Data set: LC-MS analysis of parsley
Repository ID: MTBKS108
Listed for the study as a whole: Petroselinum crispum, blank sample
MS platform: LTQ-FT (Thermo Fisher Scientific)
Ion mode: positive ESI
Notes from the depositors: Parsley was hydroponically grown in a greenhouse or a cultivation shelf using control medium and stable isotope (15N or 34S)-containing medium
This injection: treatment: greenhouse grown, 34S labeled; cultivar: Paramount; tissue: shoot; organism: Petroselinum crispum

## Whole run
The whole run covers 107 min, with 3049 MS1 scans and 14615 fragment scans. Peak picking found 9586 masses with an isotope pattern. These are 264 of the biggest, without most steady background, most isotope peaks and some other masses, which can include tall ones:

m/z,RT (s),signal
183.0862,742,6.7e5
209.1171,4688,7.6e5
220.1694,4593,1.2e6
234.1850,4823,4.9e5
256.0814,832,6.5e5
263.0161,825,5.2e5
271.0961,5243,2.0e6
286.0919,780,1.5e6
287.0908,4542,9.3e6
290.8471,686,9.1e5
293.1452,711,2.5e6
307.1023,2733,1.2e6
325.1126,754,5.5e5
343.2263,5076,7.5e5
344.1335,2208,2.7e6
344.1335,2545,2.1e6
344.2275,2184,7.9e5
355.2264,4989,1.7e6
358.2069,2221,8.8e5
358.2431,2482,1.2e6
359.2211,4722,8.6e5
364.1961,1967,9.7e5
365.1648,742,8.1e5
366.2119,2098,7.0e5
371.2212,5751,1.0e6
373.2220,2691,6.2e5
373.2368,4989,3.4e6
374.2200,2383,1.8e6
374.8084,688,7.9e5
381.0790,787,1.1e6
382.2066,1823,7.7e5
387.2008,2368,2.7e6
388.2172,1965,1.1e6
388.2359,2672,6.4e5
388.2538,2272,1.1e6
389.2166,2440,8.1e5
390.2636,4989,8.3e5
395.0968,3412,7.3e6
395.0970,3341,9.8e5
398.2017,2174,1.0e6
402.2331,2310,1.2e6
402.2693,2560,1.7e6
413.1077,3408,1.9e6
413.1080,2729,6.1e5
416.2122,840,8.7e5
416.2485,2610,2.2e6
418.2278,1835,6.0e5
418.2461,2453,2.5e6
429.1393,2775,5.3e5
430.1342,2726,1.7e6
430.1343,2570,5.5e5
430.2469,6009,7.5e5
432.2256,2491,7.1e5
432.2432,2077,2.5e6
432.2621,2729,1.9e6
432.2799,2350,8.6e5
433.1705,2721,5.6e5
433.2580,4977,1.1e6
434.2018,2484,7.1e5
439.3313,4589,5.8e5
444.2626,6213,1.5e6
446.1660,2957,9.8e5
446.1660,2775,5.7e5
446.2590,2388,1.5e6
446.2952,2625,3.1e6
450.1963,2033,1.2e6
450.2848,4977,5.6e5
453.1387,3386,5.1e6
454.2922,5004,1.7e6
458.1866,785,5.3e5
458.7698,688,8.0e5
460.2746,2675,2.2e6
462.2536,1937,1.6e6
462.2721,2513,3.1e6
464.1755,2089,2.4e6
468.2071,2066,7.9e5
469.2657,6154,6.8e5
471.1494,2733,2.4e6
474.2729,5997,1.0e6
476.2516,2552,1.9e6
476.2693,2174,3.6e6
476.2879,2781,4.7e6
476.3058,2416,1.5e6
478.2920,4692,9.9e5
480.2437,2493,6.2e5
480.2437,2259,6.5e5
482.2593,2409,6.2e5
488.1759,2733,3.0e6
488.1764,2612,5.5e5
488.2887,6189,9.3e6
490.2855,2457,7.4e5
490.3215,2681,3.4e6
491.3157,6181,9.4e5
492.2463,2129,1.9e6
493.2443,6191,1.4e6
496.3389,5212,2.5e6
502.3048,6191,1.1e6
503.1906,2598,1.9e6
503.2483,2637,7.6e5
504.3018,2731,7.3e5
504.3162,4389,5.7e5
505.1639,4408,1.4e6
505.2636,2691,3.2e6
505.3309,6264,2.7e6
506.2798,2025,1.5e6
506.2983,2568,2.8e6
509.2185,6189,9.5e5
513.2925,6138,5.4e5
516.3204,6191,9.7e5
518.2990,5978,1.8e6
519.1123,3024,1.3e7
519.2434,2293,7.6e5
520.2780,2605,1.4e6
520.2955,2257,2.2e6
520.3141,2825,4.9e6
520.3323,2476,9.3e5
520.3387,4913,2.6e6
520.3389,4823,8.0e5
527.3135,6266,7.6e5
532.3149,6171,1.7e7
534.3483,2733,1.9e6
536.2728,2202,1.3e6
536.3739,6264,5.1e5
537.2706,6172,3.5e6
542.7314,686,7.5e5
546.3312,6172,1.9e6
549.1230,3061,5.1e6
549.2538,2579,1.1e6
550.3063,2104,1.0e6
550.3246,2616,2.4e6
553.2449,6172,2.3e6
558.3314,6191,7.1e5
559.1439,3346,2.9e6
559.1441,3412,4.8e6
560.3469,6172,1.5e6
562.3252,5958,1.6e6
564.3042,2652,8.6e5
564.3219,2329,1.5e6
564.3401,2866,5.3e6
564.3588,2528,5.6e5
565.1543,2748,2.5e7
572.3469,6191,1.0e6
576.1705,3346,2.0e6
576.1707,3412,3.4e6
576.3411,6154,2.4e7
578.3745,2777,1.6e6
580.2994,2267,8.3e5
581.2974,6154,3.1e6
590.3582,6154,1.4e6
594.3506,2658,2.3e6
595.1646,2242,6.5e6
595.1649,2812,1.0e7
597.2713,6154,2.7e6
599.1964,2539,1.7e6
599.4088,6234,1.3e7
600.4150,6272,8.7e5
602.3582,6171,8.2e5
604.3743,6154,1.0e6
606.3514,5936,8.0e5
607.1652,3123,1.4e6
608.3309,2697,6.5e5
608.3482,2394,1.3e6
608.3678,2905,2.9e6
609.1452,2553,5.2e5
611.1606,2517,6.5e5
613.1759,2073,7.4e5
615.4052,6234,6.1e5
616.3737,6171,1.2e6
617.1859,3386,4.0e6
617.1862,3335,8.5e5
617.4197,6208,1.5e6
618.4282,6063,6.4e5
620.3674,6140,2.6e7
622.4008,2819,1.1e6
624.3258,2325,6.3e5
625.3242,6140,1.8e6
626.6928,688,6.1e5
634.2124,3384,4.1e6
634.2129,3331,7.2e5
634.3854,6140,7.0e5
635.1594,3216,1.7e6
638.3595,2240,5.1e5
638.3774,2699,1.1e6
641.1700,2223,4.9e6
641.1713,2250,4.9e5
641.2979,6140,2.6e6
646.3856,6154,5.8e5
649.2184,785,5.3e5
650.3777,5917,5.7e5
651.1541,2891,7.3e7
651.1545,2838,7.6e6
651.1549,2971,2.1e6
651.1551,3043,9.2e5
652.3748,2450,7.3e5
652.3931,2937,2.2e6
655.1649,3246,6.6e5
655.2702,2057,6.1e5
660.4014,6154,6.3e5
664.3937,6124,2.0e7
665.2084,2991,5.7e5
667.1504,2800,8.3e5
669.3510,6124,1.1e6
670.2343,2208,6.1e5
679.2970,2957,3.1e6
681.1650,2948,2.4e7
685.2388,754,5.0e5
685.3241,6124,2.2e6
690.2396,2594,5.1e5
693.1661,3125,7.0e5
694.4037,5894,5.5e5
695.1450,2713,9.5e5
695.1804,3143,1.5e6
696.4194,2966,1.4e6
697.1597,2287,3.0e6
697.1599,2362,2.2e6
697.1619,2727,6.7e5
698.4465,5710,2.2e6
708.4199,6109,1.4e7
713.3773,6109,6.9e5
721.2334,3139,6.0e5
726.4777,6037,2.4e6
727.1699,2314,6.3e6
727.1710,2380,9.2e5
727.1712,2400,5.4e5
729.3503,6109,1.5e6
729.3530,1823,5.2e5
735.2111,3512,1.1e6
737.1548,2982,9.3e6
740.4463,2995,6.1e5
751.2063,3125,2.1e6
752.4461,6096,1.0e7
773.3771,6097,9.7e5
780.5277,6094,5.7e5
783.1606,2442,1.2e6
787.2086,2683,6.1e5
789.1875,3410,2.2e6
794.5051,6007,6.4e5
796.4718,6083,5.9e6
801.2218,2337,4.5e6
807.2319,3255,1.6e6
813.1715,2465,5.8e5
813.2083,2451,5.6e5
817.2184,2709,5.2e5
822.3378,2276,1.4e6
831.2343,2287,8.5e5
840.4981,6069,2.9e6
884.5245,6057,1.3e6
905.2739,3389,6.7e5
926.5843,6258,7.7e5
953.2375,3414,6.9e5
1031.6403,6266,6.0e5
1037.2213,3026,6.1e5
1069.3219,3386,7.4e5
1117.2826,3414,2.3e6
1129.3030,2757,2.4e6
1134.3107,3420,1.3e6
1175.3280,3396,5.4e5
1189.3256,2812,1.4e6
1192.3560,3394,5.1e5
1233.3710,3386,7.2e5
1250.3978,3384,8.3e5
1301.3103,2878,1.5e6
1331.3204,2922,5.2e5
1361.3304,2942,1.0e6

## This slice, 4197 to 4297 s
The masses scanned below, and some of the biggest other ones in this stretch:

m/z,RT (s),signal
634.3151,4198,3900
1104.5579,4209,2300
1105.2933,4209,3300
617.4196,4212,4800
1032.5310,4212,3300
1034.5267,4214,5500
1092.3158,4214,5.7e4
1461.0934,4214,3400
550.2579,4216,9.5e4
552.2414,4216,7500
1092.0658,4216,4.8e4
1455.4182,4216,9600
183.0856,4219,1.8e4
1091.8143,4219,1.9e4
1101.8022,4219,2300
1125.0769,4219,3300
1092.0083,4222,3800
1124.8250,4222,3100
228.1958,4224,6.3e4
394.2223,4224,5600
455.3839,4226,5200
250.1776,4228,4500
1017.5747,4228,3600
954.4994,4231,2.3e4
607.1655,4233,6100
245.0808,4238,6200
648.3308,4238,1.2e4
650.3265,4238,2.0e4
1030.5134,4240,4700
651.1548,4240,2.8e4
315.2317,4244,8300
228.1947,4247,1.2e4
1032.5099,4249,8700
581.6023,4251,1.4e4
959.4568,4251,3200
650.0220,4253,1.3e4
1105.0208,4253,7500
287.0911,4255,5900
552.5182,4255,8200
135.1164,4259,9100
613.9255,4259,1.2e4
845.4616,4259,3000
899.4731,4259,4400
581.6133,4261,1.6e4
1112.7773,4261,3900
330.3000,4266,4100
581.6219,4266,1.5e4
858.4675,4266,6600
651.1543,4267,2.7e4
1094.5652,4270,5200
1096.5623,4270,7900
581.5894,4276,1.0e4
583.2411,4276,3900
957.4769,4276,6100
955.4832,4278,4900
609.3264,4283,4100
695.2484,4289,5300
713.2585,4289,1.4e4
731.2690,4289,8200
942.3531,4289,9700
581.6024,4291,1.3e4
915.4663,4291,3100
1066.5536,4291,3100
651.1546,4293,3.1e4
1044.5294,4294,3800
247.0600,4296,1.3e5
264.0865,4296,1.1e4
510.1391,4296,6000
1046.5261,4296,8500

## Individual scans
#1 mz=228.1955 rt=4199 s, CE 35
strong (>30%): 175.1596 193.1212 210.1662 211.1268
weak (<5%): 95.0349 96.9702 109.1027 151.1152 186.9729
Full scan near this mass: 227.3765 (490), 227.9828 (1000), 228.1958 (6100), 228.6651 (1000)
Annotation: Tentative composition C13H26NO2+. A better scan would help confirm this. Much of the strong signal is not assigned to this ion.

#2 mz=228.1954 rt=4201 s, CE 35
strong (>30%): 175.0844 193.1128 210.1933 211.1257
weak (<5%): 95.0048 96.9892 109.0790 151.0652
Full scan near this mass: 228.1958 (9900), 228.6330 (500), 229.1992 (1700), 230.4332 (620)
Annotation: Tentative composition C13H26NO2+. Much of the strong signal is not assigned to this ion.

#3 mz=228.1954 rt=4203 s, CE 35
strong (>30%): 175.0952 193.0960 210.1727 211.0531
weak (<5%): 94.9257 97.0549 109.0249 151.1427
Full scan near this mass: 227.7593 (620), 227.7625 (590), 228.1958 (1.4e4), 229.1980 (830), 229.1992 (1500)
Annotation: Tentative composition C13H26NO2+. A better scan would help confirm this. Much of the strong signal is not assigned to this ion.

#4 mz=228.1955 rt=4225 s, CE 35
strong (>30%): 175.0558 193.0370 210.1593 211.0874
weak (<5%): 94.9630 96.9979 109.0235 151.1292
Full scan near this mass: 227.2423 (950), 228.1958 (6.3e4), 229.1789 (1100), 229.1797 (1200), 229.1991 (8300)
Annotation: Tentative composition C13H26NO2+. Much of the strong signal is not assigned to this ion.

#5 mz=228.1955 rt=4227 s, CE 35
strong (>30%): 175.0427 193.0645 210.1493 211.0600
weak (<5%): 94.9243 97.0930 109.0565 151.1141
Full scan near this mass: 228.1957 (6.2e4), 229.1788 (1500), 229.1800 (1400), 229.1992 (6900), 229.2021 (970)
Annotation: Tentative composition C13H26NO2+. Much of the strong signal is not assigned to this ion.

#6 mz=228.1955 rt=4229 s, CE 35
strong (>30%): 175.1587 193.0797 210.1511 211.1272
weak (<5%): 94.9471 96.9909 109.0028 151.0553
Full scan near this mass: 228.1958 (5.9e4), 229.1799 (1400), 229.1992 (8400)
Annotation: Tentative composition C13H26NO2+. Much of the strong signal is not assigned to this ion.

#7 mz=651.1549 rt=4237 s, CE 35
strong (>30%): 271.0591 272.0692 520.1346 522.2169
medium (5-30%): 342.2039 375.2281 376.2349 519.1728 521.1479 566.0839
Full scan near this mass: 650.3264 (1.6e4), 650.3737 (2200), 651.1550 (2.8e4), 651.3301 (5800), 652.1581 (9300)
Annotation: Tentative composition C29H31O17+.
Assigned peaks: 271.0591 C15H11O5+ | 272.0692 C15H12O5+• | 520.1346 C28H24O10+•

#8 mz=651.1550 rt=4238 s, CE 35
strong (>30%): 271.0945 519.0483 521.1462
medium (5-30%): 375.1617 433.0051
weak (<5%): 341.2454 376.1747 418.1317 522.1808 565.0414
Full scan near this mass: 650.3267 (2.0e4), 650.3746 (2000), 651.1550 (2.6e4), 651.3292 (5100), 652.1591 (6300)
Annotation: Ion formula C29H31O17+; adduct and structure open. A better scan would help confirm this.

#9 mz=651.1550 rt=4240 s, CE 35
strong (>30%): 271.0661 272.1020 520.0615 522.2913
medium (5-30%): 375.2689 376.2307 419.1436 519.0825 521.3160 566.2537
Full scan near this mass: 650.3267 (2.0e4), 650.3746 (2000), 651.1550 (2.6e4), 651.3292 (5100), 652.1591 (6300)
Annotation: Ion formula C29H31O17+; adduct and structure open. A better scan would help confirm this.

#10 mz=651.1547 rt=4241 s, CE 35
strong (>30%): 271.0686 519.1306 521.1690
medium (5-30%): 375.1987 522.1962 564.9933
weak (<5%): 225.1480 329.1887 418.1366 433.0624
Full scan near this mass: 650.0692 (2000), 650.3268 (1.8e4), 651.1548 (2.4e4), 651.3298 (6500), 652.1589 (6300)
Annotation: Ion formula C29H31O17+; adduct and structure open. A better scan would help confirm this.

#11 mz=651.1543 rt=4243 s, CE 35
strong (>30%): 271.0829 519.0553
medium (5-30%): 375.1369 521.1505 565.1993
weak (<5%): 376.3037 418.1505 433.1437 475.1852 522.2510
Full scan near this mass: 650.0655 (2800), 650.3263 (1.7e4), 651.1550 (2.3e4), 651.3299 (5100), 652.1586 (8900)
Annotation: Ion formula C29H31O17+; adduct and structure open. A better scan would help confirm this.

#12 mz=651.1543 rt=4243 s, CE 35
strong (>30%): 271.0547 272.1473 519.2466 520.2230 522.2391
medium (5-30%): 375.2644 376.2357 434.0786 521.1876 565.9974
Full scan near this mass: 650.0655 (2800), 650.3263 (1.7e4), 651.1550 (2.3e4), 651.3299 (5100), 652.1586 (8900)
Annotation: Ion formula C29H31O17+; adduct and structure open. A better scan would help confirm this. Much of the strong signal is not assigned to this ion.

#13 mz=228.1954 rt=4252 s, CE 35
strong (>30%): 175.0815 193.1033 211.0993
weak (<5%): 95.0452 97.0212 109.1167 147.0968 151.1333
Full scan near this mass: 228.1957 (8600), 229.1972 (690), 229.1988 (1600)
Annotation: Tentative composition C13H26NO2+. Much of the strong signal is not assigned to this ion.

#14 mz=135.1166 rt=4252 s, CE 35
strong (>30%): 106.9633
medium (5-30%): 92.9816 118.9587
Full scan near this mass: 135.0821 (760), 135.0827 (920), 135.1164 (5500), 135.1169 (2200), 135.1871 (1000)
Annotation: Ion formula C10H15+; adduct and structure open. A better scan would help confirm this. Much of the strong signal is not assigned to this ion.

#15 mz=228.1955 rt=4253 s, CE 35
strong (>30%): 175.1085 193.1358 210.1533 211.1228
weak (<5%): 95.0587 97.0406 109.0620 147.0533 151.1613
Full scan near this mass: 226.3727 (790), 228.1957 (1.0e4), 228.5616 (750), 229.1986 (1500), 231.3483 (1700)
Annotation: Tentative composition C13H26NO2+. Much of the strong signal is not assigned to this ion.

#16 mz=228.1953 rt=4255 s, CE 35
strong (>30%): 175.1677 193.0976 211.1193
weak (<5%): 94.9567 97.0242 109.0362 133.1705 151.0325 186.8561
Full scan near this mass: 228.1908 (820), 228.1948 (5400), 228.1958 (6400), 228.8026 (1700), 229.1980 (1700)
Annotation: Tentative composition C13H26NO2+. Much of the strong signal is not assigned to this ion. The spectrum may be mixed.

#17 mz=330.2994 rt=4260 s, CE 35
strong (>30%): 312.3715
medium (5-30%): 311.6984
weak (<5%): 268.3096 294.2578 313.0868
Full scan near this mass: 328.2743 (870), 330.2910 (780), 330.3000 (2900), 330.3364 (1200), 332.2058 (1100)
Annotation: Tentative composition C19H40NO3+. A better scan would help confirm this. Much of the strong signal is not assigned to this ion.

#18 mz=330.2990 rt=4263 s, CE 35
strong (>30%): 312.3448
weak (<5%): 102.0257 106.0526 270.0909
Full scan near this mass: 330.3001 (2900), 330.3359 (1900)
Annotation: Tentative composition C19H40NO3+. A better scan would help confirm this. Much of the strong signal is not assigned to this ion.

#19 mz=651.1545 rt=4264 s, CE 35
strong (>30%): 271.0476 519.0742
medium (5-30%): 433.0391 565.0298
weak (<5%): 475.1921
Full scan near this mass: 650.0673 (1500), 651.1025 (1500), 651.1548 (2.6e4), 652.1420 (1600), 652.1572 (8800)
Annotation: Ion formula C29H31O17+; adduct and structure open. A better scan would help confirm this. Much of the strong signal is not assigned to this ion.

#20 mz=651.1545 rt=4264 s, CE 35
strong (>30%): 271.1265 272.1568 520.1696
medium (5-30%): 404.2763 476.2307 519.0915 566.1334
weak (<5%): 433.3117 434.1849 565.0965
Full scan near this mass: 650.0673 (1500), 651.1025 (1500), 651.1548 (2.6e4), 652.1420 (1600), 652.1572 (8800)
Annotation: Ion formula C29H31O17+; adduct and structure open. A better scan would help confirm this. Much of the strong signal is not assigned to this ion.

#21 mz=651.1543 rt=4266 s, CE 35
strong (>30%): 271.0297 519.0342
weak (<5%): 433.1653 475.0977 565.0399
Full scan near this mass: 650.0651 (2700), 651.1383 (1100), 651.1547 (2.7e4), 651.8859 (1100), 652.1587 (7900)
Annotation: Ion formula C29H31O17+; adduct and structure open. A better scan would help confirm this.
Assigned peaks: 271.0297 C7H11O11+

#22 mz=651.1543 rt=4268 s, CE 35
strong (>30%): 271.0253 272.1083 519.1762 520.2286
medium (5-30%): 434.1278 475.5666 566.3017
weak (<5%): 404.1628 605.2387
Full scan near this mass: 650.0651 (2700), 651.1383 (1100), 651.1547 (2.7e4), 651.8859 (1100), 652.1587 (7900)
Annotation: Ion formula C29H31O17+; adduct and structure open. A better scan would help confirm this.

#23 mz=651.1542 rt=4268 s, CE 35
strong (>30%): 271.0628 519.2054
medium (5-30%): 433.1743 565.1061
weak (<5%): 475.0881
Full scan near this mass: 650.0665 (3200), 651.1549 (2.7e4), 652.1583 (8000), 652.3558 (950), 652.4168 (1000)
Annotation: Ion formula C29H31O17+; adduct and structure open. A better scan would help confirm this. Much of the strong signal is not assigned to this ion.

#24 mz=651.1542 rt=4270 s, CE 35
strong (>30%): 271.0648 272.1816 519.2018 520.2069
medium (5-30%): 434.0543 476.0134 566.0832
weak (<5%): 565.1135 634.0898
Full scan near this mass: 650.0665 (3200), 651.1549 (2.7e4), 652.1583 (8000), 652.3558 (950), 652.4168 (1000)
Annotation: Ion formula C29H31O17+; adduct and structure open. A better scan would help confirm this. Much of the strong signal is not assigned to this ion.

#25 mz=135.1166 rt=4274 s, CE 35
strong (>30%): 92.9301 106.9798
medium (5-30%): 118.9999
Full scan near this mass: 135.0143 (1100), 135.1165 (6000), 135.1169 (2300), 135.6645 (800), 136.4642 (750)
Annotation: Ion formula C10H15+; adduct and structure open. A better scan would help confirm this. Much of the strong signal is not assigned to this ion.

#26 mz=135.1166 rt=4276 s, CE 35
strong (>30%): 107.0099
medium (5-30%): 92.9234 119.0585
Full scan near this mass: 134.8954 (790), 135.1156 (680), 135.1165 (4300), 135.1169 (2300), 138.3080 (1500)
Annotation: Ion formula C10H15+; adduct and structure open. A better scan would help confirm this. Much of the strong signal is not assigned to this ion.

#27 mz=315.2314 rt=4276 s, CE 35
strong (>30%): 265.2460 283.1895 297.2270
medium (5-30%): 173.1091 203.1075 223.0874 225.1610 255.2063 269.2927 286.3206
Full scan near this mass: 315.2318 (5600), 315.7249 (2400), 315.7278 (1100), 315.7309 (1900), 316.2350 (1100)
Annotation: Ion formula C21H31O2+; adduct and structure open. A better scan would help confirm this. Much of the strong signal is not assigned to this ion.

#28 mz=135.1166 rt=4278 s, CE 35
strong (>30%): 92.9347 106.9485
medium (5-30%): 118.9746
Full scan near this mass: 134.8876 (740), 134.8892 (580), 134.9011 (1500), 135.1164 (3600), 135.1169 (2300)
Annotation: Ion formula C10H15+; adduct and structure open. A better scan would help confirm this. Much of the strong signal is not assigned to this ion. The spectrum may be mixed.

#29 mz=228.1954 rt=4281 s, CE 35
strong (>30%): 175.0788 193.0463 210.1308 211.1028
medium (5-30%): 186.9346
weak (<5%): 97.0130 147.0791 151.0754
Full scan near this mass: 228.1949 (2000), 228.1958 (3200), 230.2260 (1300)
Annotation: Tentative composition C13H26NO2+. Much of the strong signal is not assigned to this ion.

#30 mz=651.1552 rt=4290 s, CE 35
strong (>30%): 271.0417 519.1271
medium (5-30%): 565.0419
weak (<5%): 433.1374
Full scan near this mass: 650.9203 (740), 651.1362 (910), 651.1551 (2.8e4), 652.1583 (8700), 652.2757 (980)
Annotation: Ion formula C29H31O17+; adduct and structure open. A better scan would help confirm this.

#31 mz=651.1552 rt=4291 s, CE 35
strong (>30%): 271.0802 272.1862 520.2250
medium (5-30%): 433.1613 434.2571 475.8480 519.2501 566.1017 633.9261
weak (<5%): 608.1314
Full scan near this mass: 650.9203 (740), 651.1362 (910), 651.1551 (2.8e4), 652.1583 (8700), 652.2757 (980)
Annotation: Ion formula C29H31O17+; adduct and structure open. A better scan would help confirm this. Much of the strong signal is not assigned to this ion.

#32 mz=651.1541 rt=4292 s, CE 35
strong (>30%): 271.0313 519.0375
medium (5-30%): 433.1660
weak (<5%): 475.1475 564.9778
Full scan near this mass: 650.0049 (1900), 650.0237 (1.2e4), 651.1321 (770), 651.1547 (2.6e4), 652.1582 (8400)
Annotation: Ion formula C29H31O17+; adduct and structure open. A better scan would help confirm this.

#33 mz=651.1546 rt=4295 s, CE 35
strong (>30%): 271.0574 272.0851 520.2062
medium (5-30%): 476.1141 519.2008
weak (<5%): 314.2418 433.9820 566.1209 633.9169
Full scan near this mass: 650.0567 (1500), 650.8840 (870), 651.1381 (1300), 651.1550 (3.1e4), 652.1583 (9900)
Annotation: Ion formula C29H31O17+; adduct and structure open. A better scan would help confirm this.

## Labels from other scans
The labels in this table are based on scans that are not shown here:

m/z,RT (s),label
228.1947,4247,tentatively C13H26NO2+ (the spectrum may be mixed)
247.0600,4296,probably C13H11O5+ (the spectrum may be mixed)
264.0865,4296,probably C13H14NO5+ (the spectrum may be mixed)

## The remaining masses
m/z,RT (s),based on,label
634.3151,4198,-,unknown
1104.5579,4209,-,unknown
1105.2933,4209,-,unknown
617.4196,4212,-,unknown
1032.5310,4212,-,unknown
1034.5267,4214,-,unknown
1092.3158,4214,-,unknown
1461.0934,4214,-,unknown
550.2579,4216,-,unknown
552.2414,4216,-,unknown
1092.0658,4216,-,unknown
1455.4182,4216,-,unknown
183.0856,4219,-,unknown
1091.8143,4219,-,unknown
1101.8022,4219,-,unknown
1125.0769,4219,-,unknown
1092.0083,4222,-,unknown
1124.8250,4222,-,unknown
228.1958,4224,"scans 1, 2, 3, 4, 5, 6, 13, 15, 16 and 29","tentatively C13H26NO2+ (the spectrum may be mixed), which with 250.1776 and 455.3839 fits [M+H]+ of C13H25NO2"
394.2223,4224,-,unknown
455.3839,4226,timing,probably [2M+H]+ of the molecule that gives 228.1958 (tentatively C13H25NO2)
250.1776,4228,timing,probably [M+Na]+ of the molecule that gives 228.1958 (tentatively C13H25NO2)
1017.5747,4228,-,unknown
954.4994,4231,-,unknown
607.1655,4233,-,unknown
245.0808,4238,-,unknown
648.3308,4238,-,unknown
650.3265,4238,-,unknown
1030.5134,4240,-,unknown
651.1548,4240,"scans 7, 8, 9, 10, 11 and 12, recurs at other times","tentatively C29H31O17+ (perhaps background, or a peak's tail)"
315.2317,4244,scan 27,probably C21H31O2+ (the spectrum may be mixed)
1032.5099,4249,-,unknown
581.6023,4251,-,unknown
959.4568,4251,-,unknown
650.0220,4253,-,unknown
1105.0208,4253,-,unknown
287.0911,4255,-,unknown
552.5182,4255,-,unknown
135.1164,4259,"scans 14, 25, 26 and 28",probably C10H15+ (the spectrum may be mixed)
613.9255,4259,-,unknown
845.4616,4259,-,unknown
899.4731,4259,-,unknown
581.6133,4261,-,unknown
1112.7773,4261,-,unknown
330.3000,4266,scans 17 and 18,tentatively C19H40NO3+ (the spectrum may be mixed)
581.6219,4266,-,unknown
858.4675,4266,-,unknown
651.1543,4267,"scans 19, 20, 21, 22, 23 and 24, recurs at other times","probably C29H31O17+ (the spectrum may be mixed) (perhaps background, or a peak's tail)"
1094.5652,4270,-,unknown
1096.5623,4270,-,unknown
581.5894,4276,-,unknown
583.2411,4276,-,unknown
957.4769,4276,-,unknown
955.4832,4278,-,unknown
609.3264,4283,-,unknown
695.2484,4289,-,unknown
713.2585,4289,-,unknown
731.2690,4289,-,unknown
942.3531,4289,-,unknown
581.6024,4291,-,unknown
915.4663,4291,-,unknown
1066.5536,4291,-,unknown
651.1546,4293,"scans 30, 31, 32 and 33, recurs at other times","probably C29H31O17+ (perhaps background, or a peak's tail)"
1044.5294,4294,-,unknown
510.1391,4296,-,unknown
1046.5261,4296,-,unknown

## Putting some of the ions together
- At 4224 s, 3 masses probably come from one molecule, C13H25NO2: 228.1958 [M+H]+, 250.1776 [M+Na]+ and 455.3839 [2M+H]+.